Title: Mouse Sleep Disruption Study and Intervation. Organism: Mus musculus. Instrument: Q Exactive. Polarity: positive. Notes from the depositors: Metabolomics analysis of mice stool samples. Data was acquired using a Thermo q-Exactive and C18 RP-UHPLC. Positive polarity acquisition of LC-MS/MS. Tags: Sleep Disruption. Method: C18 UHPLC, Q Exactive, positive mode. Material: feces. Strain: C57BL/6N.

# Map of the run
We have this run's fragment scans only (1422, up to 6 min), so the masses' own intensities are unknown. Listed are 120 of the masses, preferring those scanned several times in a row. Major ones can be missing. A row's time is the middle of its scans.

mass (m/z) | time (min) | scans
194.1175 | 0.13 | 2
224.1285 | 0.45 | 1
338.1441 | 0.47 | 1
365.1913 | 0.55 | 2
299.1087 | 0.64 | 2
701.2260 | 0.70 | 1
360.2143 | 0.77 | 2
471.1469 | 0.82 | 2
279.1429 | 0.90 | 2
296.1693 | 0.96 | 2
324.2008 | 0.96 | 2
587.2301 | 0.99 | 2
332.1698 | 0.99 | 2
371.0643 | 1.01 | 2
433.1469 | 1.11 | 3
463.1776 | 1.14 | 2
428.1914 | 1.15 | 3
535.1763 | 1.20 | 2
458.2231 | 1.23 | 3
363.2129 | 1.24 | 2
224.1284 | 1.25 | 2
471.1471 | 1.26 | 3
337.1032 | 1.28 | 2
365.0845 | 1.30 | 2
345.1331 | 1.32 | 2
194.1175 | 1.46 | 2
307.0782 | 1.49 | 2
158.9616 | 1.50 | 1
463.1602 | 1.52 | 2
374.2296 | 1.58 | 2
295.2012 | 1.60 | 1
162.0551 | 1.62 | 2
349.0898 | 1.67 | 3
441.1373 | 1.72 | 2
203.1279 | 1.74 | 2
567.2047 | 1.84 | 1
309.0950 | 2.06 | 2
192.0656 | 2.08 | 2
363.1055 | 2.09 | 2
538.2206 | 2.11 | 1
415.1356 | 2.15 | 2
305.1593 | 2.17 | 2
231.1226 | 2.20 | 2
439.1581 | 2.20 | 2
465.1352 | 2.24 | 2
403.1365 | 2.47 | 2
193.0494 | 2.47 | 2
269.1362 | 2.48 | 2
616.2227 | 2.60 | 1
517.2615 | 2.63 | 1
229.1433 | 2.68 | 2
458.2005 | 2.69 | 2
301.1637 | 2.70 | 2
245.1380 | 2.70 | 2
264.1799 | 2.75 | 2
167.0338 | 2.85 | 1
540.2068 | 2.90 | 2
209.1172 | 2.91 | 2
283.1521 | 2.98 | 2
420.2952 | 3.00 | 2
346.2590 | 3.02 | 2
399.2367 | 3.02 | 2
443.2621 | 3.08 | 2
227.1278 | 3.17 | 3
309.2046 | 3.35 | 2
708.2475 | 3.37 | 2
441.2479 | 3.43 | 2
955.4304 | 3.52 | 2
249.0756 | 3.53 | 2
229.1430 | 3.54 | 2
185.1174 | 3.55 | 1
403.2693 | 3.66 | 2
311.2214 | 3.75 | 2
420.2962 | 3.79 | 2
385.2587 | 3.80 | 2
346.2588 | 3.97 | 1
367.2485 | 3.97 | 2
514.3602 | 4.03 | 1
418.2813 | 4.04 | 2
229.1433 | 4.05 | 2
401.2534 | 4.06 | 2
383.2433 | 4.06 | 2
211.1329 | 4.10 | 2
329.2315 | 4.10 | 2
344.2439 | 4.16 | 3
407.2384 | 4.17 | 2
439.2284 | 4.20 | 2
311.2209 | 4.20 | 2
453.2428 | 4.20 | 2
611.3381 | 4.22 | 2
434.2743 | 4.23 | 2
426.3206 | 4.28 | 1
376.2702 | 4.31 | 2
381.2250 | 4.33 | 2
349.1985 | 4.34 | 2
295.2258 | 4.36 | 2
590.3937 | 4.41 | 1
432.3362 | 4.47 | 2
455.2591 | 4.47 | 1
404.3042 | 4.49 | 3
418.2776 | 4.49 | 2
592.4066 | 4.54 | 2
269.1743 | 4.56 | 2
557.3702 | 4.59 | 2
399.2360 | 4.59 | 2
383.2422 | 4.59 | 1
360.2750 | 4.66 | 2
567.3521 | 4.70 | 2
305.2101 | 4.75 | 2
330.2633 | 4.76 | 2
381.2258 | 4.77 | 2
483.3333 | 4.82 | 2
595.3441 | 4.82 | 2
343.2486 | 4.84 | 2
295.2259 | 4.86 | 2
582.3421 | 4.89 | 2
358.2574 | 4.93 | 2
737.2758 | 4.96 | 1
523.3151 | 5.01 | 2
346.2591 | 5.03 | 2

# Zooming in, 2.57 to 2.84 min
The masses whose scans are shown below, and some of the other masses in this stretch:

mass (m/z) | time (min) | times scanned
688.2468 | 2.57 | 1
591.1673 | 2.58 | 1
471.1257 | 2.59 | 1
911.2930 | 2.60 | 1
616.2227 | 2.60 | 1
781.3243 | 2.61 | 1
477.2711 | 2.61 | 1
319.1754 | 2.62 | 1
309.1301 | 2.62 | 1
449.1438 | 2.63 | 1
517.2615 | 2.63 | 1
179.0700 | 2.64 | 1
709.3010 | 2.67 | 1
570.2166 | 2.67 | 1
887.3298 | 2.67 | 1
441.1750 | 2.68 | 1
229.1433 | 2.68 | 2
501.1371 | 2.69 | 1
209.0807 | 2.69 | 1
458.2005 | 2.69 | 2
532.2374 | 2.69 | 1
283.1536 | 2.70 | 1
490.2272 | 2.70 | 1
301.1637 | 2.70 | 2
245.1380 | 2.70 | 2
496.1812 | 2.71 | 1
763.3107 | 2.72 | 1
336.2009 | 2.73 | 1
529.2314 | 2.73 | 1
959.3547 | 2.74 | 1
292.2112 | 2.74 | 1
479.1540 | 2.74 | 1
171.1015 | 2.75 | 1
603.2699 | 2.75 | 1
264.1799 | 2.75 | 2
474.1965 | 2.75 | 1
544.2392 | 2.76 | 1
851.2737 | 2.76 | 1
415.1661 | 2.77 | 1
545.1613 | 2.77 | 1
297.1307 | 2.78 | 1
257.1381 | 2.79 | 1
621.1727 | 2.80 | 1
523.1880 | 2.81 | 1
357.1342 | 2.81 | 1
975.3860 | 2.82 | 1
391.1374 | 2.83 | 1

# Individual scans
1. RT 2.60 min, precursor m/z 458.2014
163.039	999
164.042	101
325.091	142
[M+NH4]+ of C21H28O10; probably O=C(C=Cc1ccc(O)c(O)c1)OCC1OC(OC2CCCCC2O)C(O)C(O)C1O or a near isomer. Estimated probability 0.89. Likely class: Cinnamic acids and derivatives.
Assigned peaks: 325.091 = C15H17O8+ loss of C6H15NO2 | 163.039 = C9H7O3+

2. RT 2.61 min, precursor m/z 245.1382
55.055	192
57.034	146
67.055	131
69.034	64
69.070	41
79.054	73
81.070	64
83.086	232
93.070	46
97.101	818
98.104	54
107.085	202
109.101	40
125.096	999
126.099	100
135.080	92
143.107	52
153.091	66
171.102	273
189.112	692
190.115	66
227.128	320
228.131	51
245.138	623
The ion is C12H21O5+. Estimated probability 0.99.
Assigned peaks: 245.138 = C12H21O5+ (precursor) | 227.128 = C12H19O4+ loss of H2O | 189.112 = C9H17O4+ loss of C3H4O | 171.102 = C9H15O3+ loss of C3H6O2 | 153.091 = C9H13O2+ loss of C3H8O3 | 143.107 = C8H15O2+ loss of C4H6O3 | 135.080 = C9H11O+ | 125.096 = C8H13O+ loss of C4H8O4 | 109.101 = C8H13+ loss of C4H8O5 | 107.085 = C8H11+ loss of C4H10O5 | 97.101 = C7H13+ loss of C5H8O5 | 93.070 = C7H9+ loss of C5H12O5 | 83.086 = C6H11+ loss of C6H10O5 | 81.070 = C6H9+ loss of C6H12O5 | 79.054 = C6H7+ loss of C6H14O5 | 69.070 = C5H9+ loss of C7H12O5 | 69.034 = C4H5O+ loss of C8H16O4 | 67.055 = C5H7+ loss of C7H14O5 | 57.034 = C3H5O+ loss of C9H16O4 | 55.055 = C4H7+ loss of C8H14O5

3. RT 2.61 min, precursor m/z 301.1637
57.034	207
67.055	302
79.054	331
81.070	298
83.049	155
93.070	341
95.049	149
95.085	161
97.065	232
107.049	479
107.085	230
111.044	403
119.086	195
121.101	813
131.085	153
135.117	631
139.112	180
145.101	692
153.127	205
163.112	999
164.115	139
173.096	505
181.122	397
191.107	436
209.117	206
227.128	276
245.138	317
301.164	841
The ion is C15H25O6+. Estimated probability 0.99.
Assigned peaks: 301.164 = C15H25O6+ (precursor) | 245.138 = C12H21O5+ loss of C3H4O | 227.128 = C12H19O4+ loss of C3H6O2 | 209.117 = C12H17O3+ loss of C3H8O3 | 191.107 = C12H15O2+ | 181.122 = C11H17O2+ loss of C4H8O4 | 173.096 = C12H13O+ | 163.112 = C11H15O+ loss of C4H10O5 | 153.127 = C10H17O+ loss of C5H8O5 | 145.101 = C11H13+ | 139.112 = C9H15O+ loss of C6H10O5 | 135.117 = C10H15+ loss of C5H10O6 | 131.085 = C10H11+ | 121.101 = C9H13+ loss of C6H12O6 | 119.086 = C9H11+ loss of C6H14O6 | 111.044 = C6H7O2+ loss of C9H18O4 | 107.085 = C8H11+ loss of C7H14O6 | 107.049 = C7H7O+ loss of C8H18O5 | 97.065 = C6H9O+ | 95.085 = C7H11+ | 95.049 = C6H7O+ | 93.070 = C7H9+ | 83.049 = C5H7O+ | 81.070 = C6H9+ | 79.054 = C6H7+ | 67.055 = C5H7+ | 57.034 = C3H5O+

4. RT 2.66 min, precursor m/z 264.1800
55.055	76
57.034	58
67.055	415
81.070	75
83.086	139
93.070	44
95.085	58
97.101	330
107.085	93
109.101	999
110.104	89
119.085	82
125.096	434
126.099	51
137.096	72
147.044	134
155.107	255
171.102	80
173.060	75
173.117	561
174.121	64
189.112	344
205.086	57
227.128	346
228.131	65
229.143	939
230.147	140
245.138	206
Tentatively the lipid MG 9:1;O (C12H22O5, [M+NH4]+). Estimated probability 0.51.
Assigned peaks: 229.143 = C12H21O4+ loss of H2O + NH3 | 189.112 = C9H17O4+ loss of C3H9NO | 173.117 = C9H17O3+ loss of C3H9NO2 | 171.102 = C9H15O3+ | 155.107 = C9H15O2+ | 137.096 = C9H13O+ | 125.096 = C8H13O+ | 119.085 = C9H11+ | 109.101 = C8H13+ | 107.085 = C8H11+ | 97.101 = C7H13+ loss of C5H13NO5 | 95.085 = C7H11+ | 93.070 = C7H9+ | 83.086 = C6H11+ loss of C6H15NO5 | 81.070 = C6H9+ | 67.055 = C5H7+ | 57.034 = C3H5O+ | 55.055 = C4H7+

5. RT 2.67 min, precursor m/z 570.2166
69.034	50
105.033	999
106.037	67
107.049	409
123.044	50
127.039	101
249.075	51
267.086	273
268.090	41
C26H36NO13+; most likely C26H32O13 as [M+NH4]+. No structure assigned. Estimated probability 0.99. Likely class: Organooxygen compounds.
Assigned peaks: 267.086 = C13H15O6+ | 249.075 = C13H13O5+ | 127.039 = C6H7O3+ | 123.044 = C7H7O2+ | 107.049 = C7H7O+ | 105.033 = C7H5O+ | 69.034 = C4H5O+

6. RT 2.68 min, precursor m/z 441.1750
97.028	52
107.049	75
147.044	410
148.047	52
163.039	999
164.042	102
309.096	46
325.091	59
Elutes with scan 1, and the two masses fit one molecule, C21H28O10, as [M+NH4]+ there and [M+H]+ here. Level 3: C21H28O10 | [M+H]+ | O=C(C=Cc1ccc(O)c(O)c1)OCC1OC(OC2CCCCC2O)C(O)C(O)C1O or isomer. Compound class: Phenylpropanoids and polyketides > Cinnamic acids and derivatives.
Assigned peaks: 325.091 = C15H17O8+ loss of C6H12O2 | 163.039 = C9H7O3+ | 107.049 = C7H7O+

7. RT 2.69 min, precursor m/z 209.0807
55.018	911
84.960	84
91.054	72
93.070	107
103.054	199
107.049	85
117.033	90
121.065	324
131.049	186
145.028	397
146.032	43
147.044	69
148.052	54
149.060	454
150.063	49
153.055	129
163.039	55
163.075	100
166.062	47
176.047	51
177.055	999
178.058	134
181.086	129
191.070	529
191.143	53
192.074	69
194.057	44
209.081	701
Putatively Sinapaldehyde (C11H12O4, [M+H]+): COc1cc(C=CC=O)cc(OC)c1O. (Benzenoids > Phenols).
Assigned peaks: 209.081 = C11H13O4+ (precursor) | 191.070 = C11H11O3+ loss of H2O | 177.055 = C10H9O3+ feruloyl acylium | 153.055 = C8H9O3+ (piece *c1cc(OC)c(O)c(OC)c1) | 149.060 = C9H9O2+ loss of C2H4O2 | 147.044 = C9H7O2+ coumaroyl acylium | 145.028 = C9H5O2+ | 131.049 = C9H7O+ loss of C2H6O3 | 121.065 = C8H9O+ loss of C3H4O3 | 117.033 = C8H5O+ loss of C3H8O3 | 107.049 = C7H7O+ loss of C4H6O3 | 103.054 = C8H7+ loss of C3H6O4 | 93.070 = C7H9+ loss of C4H4O4 | 91.054 = C7H7+ benzyl/tropylium | 55.018 = C3H3O+ loss of C8H10O3

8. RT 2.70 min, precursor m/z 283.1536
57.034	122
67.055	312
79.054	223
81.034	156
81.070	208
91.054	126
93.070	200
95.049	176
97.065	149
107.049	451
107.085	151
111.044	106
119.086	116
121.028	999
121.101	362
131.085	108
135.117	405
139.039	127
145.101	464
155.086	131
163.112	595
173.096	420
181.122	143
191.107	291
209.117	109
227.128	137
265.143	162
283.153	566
The ion is C15H23O5+. Estimated probability 1.00.
Assigned peaks: 283.153 = C15H23O5+ (precursor) | 265.143 = C15H21O4+ loss of H2O | 227.128 = C12H19O4+ loss of C3H4O | 209.117 = C12H17O3+ loss of C3H6O2 | 191.107 = C12H15O2+ loss of C3H8O3 | 181.122 = C11H17O2+ loss of C4H6O3 | 173.096 = C12H13O+ | 163.112 = C11H15O+ loss of C4H8O4 | 155.086 = C12H11+ | 145.101 = C11H13+ loss of C4H10O5 | 139.039 = C7H7O3+ loss of C8H16O2 | 135.117 = C10H15+ loss of C5H8O5 | 131.085 = C10H11+ loss of C5H12O5 | 121.101 = C9H13+ loss of C6H10O5 | 121.028 = C7H5O2+ loss of C8H18O3 | 119.086 = C9H11+ loss of C6H12O5 | 111.044 = C6H7O2+ loss of C9H16O3 | 107.085 = C8H11+ loss of C7H12O5 | 107.049 = C7H7O+ loss of C8H16O4 | 97.065 = C6H9O+ loss of C9H14O4 | 95.049 = C6H7O+ loss of C9H16O4 | 93.070 = C7H9+ loss of C8H14O5 | 91.054 = C7H7+ loss of C8H16O5 | 81.070 = C6H9+ | 81.034 = C5H5O+ | 79.054 = C6H7+ | 67.055 = C5H7+ | 57.034 = C3H5O+

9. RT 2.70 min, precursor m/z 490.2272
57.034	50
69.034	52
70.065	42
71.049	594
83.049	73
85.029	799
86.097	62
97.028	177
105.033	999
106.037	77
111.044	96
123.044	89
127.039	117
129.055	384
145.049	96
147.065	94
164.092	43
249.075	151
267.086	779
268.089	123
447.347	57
C22H36NO11+; most likely C22H32O11 as [M+NH4]+. No structure assigned. Estimated probability 0.99.
Assigned peaks: 267.086 = C13H15O6+ | 249.075 = C13H13O5+ | 164.092 = C6H14NO4+ | 147.065 = C6H11O4+ | 145.049 = C6H9O4+ | 129.055 = C6H9O3+ | 127.039 = C6H7O3+ | 123.044 = C7H7O2+ | 111.044 = C6H7O2+ | 105.033 = C7H5O+ | 97.028 = C5H5O2+ | 85.029 = C4H5O2+ | 83.049 = C5H7O+ | 71.049 = C4H7O+ | 69.034 = C4H5O+ | 57.034 = C3H5O+

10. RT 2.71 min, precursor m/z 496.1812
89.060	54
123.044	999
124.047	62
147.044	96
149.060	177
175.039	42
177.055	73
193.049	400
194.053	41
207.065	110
C23H30NO11+; most likely C23H26O11 as [M+NH4]+. No structure assigned. Estimated probability 0.97.
Assigned peaks: 207.065 = C11H11O4+ | 193.049 = C10H9O4+ | 177.055 = C10H9O3+ | 175.039 = C10H7O3+ | 149.060 = C9H9O2+ | 147.044 = C9H7O2+ | 123.044 = C7H7O2+ | 89.060 = C4H9O2+

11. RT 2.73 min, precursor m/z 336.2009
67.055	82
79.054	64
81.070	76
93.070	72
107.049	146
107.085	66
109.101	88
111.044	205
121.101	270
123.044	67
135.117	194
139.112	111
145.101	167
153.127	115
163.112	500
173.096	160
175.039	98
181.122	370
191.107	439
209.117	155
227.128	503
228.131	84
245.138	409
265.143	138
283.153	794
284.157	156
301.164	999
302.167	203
C15H30NO7+; most likely C15H26O7 as [M+NH4]+. No structure assigned. Estimated probability 0.97.
Assigned peaks: 301.164 = C15H25O6+ loss of H2O + NH3 | 283.153 = C15H23O5+ loss of 2 H2O + NH3 | 265.143 = C15H21O4+ | 245.138 = C12H21O5+ loss of C3H9NO2 | 227.128 = C12H19O4+ | 209.117 = C12H17O3+ | 191.107 = C12H15O2+ | 181.122 = C11H17O2+ | 175.039 = C10H7O3+ | 173.096 = C12H13O+ | 163.112 = C11H15O+ | 153.127 = C10H17O+ loss of C5H13NO6 | 145.101 = C11H13+ | 139.112 = C9H15O+ loss of C6H15NO6 | 135.117 = C10H15+ | 123.044 = C7H7O2+ | 121.101 = C9H13+ | 111.044 = C6H7O2+ | 109.101 = C8H13+ | 107.085 = C8H11+ | 107.049 = C7H7O+ | 93.070 = C7H9+ | 81.070 = C6H9+ | 79.054 = C6H7+ | 67.055 = C5H7+

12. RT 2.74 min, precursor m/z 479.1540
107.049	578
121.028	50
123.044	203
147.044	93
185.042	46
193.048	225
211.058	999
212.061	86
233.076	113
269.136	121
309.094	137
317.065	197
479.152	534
Tentative composition C23H27O11+. This scan alone may not settle the call.

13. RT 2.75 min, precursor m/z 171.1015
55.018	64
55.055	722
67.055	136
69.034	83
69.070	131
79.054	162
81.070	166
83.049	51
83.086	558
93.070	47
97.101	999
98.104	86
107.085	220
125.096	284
The ion is C9H15O3+. Estimated probability 1.00. Likely class: Lactones.
Assigned peaks: 125.096 = C8H13O+ loss of CH2O2 | 107.085 = C8H11+ loss of CH2O2 + H2O | 97.101 = C7H13+ loss of C2H2O3 | 93.070 = C7H9+ loss of C2H6O3 | 83.086 = C6H11+ loss of C3H4O3 | 83.049 = C5H7O+ loss of C4H8O2 | 81.070 = C6H9+ loss of C3H6O3 | 79.054 = C6H7+ loss of C3H8O3 | 69.070 = C5H9+ loss of C4H6O3 | 69.034 = C4H5O+ loss of C5H10O2 | 67.055 = C5H7+ loss of C4H8O3 | 55.055 = C4H7+ loss of C5H8O3 | 55.018 = C3H3O+ loss of C6H12O2

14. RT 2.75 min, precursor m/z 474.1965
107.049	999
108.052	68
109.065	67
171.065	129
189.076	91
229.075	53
C21H32NO11+; most likely C21H28O11 as [M+NH4]+. No structure assigned. Estimated probability 0.87.
Assigned peaks: 189.076 = C8H13O5+ | 171.065 = C8H11O4+ | 109.065 = C7H9O+ | 107.049 = C7H7O+

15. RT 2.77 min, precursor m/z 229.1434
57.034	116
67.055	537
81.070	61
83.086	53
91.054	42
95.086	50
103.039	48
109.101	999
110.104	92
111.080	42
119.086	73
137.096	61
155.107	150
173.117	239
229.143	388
Comes out with scan 4, and together they fit one molecule, C12H22O5, as [M+NH4]+ there and [M+H-H2O]+ here. So this ion is probably C12H21O4+.
Assigned peaks: 229.143 = C12H21O4+ (precursor) | 173.117 = C9H17O3+ loss of C3H4O | 155.107 = C9H15O2+ loss of C3H6O2 | 137.096 = C9H13O+ loss of C3H8O3 | 119.086 = C9H11+ | 111.080 = C7H11O+ loss of C5H10O3 | 109.101 = C8H13+ loss of C4H8O4 | 103.039 = C4H7O3+ loss of C8H14O | 95.086 = C7H11+ loss of C5H10O4 | 91.054 = C7H7+ | 83.086 = C6H11+ loss of C6H10O4 | 81.070 = C6H9+ loss of C6H12O4 | 67.055 = C5H7+ loss of C7H14O4 | 57.034 = C3H5O+ loss of C9H16O3

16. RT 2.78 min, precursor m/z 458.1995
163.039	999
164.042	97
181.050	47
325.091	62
[M+NH4]+ of C21H28O10; probably O=C(C=Cc1ccc(O)c(O)c1)OCC1OC(OC2CCCCC2O)C(O)C(O)C1O or a near isomer. Estimated probability 0.89. Likely class: Cinnamic acids and derivatives.
Assigned peaks: 325.091 = C15H17O8+ loss of C6H15NO2 | 181.050 = C9H9O4+ | 163.039 = C9H7O3+

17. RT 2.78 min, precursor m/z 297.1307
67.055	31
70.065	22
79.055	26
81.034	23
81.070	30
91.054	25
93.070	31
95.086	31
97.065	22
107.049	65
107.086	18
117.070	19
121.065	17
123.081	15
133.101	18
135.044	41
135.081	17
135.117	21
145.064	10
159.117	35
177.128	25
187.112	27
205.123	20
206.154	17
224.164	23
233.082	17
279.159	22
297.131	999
Low-mass fragments fit 159.117 C12H15+, 135.117 C10H15+, 133.101 C10H13+, 123.081 C8H11O+, 121.065 C8H9O+, 117.070 C9H9+, 107.086 C8H11+, 95.086 C7H11+, 93.070 C7H9+, 91.054 C7H7+, 81.070 C6H9+, 81.034 C5H5O+, 79.055 C6H7+, 70.065 C4H8N+, 67.055 C5H7+.

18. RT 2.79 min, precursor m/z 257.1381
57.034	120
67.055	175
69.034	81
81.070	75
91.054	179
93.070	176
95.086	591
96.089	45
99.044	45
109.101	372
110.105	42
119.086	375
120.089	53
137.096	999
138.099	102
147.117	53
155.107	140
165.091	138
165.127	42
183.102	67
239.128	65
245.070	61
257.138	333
The ion is C13H21O5+. Estimated probability 0.90.
Assigned peaks: 257.138 = C13H21O5+ (precursor) | 239.128 = C13H19O4+ loss of H2O | 183.102 = C10H15O3+ loss of C3H6O2 | 165.127 = C11H17O+ loss of C2H4O4 | 165.091 = C10H13O2+ loss of C3H8O3 | 155.107 = C9H15O2+ loss of C4H6O3 | 147.117 = C11H15+ loss of C2H6O5 | 137.096 = C9H13O+ loss of C4H8O4 | 119.086 = C9H11+ loss of C4H10O5 | 109.101 = C8H13+ loss of C5H8O5 | 99.044 = C5H7O2+ loss of C8H14O3 | 95.086 = C7H11+ loss of C6H10O5 | 93.070 = C7H9+ loss of C6H12O5 | 91.054 = C7H7+ loss of C6H14O5 | 81.070 = C6H9+ loss of C7H12O5 | 69.034 = C4H5O+ loss of C9H16O4 | 67.055 = C5H7+ loss of C8H14O5 | 57.034 = C3H5O+

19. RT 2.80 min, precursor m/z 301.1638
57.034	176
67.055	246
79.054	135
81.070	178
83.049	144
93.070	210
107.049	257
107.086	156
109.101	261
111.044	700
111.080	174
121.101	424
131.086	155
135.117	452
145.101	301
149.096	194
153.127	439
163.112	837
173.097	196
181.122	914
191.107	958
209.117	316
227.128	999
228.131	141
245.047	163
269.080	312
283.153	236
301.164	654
Comes out with scan 11, and together they fit one molecule, C15H26O7, as [M+NH4]+ there and [M+H-H2O]+ here. Going by this scan only: Neutral losses: H2O to 283.153, C6H12O6 to 121.101. Low-mass fragments fit 145.101 C11H13+, 135.117 C10H15+, 131.086 C10H11+, 121.101 C9H13+, 109.101 C8H13+, 107.086 C8H11+, 93.070 C7H9+, 81.070 C6H9+, 79.054 C6H7+, 67.055 C5H7+, 57.034 C3H5O+.

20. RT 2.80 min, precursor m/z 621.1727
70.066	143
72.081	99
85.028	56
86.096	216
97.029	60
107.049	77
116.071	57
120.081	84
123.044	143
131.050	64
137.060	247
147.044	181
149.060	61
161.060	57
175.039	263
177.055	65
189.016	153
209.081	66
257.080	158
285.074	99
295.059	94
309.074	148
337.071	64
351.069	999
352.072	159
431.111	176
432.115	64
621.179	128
Low-mass fragments fit 120.081 C8H10N+, 116.071 C5H10NO2+, 86.096 C5H12N+, 85.028 C4H5O2+, 72.081 C4H10N+, 70.066 C4H8N+.

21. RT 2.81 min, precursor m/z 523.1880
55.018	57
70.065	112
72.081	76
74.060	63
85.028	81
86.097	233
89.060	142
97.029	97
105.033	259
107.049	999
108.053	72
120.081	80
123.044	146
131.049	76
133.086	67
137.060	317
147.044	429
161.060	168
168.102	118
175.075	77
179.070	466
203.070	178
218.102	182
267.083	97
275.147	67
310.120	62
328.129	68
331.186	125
Low-mass fragments fit 120.081 C8H10N+, 89.060 C4H9O2+, 86.097 C5H12N+, 85.028 C4H5O2+, 74.060 C3H8NO+, 72.081 C4H10N+, 70.065 C4H8N+, 55.018 C3H3O+. Formula candidates: C19H31N4O13+, score 0.15.

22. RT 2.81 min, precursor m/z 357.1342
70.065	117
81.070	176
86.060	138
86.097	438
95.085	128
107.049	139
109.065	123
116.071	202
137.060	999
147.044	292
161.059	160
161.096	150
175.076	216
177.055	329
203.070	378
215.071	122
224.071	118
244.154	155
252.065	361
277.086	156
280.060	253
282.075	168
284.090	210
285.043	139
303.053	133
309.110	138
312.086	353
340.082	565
Low-mass fragments fit 116.071 C5H10NO2+, 95.085 C7H11+, 86.097 C5H12N+, 86.060 C4H8NO+, 81.070 C6H9+, 70.065 C4H8N+.

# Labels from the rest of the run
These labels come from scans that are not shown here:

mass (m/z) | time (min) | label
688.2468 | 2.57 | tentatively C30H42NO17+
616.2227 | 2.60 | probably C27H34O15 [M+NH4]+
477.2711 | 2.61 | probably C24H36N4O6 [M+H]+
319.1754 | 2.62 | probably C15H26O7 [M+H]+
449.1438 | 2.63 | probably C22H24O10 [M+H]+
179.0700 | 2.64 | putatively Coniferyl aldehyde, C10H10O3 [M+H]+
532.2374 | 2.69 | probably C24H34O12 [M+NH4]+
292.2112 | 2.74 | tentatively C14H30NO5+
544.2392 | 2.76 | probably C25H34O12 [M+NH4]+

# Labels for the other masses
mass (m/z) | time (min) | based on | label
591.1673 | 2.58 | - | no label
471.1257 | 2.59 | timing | probably [M+Na]+ of the molecule that gives 449.1438 (C22H24O10)
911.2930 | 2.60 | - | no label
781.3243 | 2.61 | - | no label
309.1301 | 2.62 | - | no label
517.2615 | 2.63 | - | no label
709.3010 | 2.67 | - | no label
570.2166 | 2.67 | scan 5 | probably C26H32O13 [M+NH4]+
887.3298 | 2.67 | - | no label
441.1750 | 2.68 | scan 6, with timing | probably [M+H]+ of the molecule that gives 458.2005 (C21H28O10)
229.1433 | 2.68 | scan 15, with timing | probably [M+H-H2O]+ of the molecule that gives 264.1799 (tentatively MG 9:1;O)
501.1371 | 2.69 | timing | probably [M+2Na-H]+ of the molecule that gives 474.1965 (C21H28O11)
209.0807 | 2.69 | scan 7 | putatively Sinapaldehyde, C11H12O4 [M+H]+
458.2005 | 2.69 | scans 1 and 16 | likely O=C(C=Cc1ccc(O)c(O)c1)OCC1OC(OC2CCCCC2O)C(O)C(O)C1O or an isomer, C21H28O10 [M+NH4]+
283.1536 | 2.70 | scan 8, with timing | probably [M+H-2H2O]+ of the molecule that gives 336.2009 (C15H26O7)
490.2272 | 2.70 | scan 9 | probably C22H32O11 [M+NH4]+
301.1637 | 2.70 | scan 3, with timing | probably [M+H-H2O]+ of the molecule that gives 336.2009 (C15H26O7)
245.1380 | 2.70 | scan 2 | C12H21O5+
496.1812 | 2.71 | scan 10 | probably C23H26O11 [M+NH4]+
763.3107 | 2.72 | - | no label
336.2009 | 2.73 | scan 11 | probably C15H26O7 [M+NH4]+
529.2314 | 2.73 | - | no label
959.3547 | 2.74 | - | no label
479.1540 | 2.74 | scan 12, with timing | tentatively C23H27O11+, though it may just be [M+Na]+ of the molecule that gives 474.1965 (C21H28O11)
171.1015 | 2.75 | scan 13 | C9H15O3+
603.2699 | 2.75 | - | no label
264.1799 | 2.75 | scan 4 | tentatively MG 9:1;O, C12H22O5 [M+NH4]+
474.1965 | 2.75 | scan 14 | probably C21H28O11 [M+NH4]+
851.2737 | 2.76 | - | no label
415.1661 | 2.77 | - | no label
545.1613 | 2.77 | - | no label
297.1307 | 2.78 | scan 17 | no label
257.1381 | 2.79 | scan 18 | C13H21O5+
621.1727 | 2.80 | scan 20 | no label
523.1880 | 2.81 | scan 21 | no label
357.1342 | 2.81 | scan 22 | no label
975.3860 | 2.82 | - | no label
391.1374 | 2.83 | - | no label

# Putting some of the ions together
- At 2.63 min, 2 masses probably come from one molecule, C22H24O10: 449.1438 [M+H]+ and 471.1257 [M+Na]+.
- At 2.69 min, 2 masses probably come from one molecule, likely O=C(C=Cc1ccc(O)c(O)c1)OCC1OC(OC2CCCCC2O)C(O)C(O)C1O or an isomer (C21H28O10): 458.2005 [M+NH4]+ and 441.1750 [M+H]+.
- At 2.73 min, 3 masses probably come from one molecule, C15H26O7: 336.2009 [M+NH4]+, 301.1637 [M+H-H2O]+ and 283.1536 [M+H-2H2O]+.
- At 2.75 min, 2 masses probably come from one molecule, tentatively MG 9:1;O (C12H22O5): 264.1799 [M+NH4]+ and 229.1433 [M+H-H2O]+.
- At 2.75 min, 2 masses probably come from one molecule, C21H28O11: 474.1965 [M+NH4]+ and 501.1371 [M+2Na-H]+.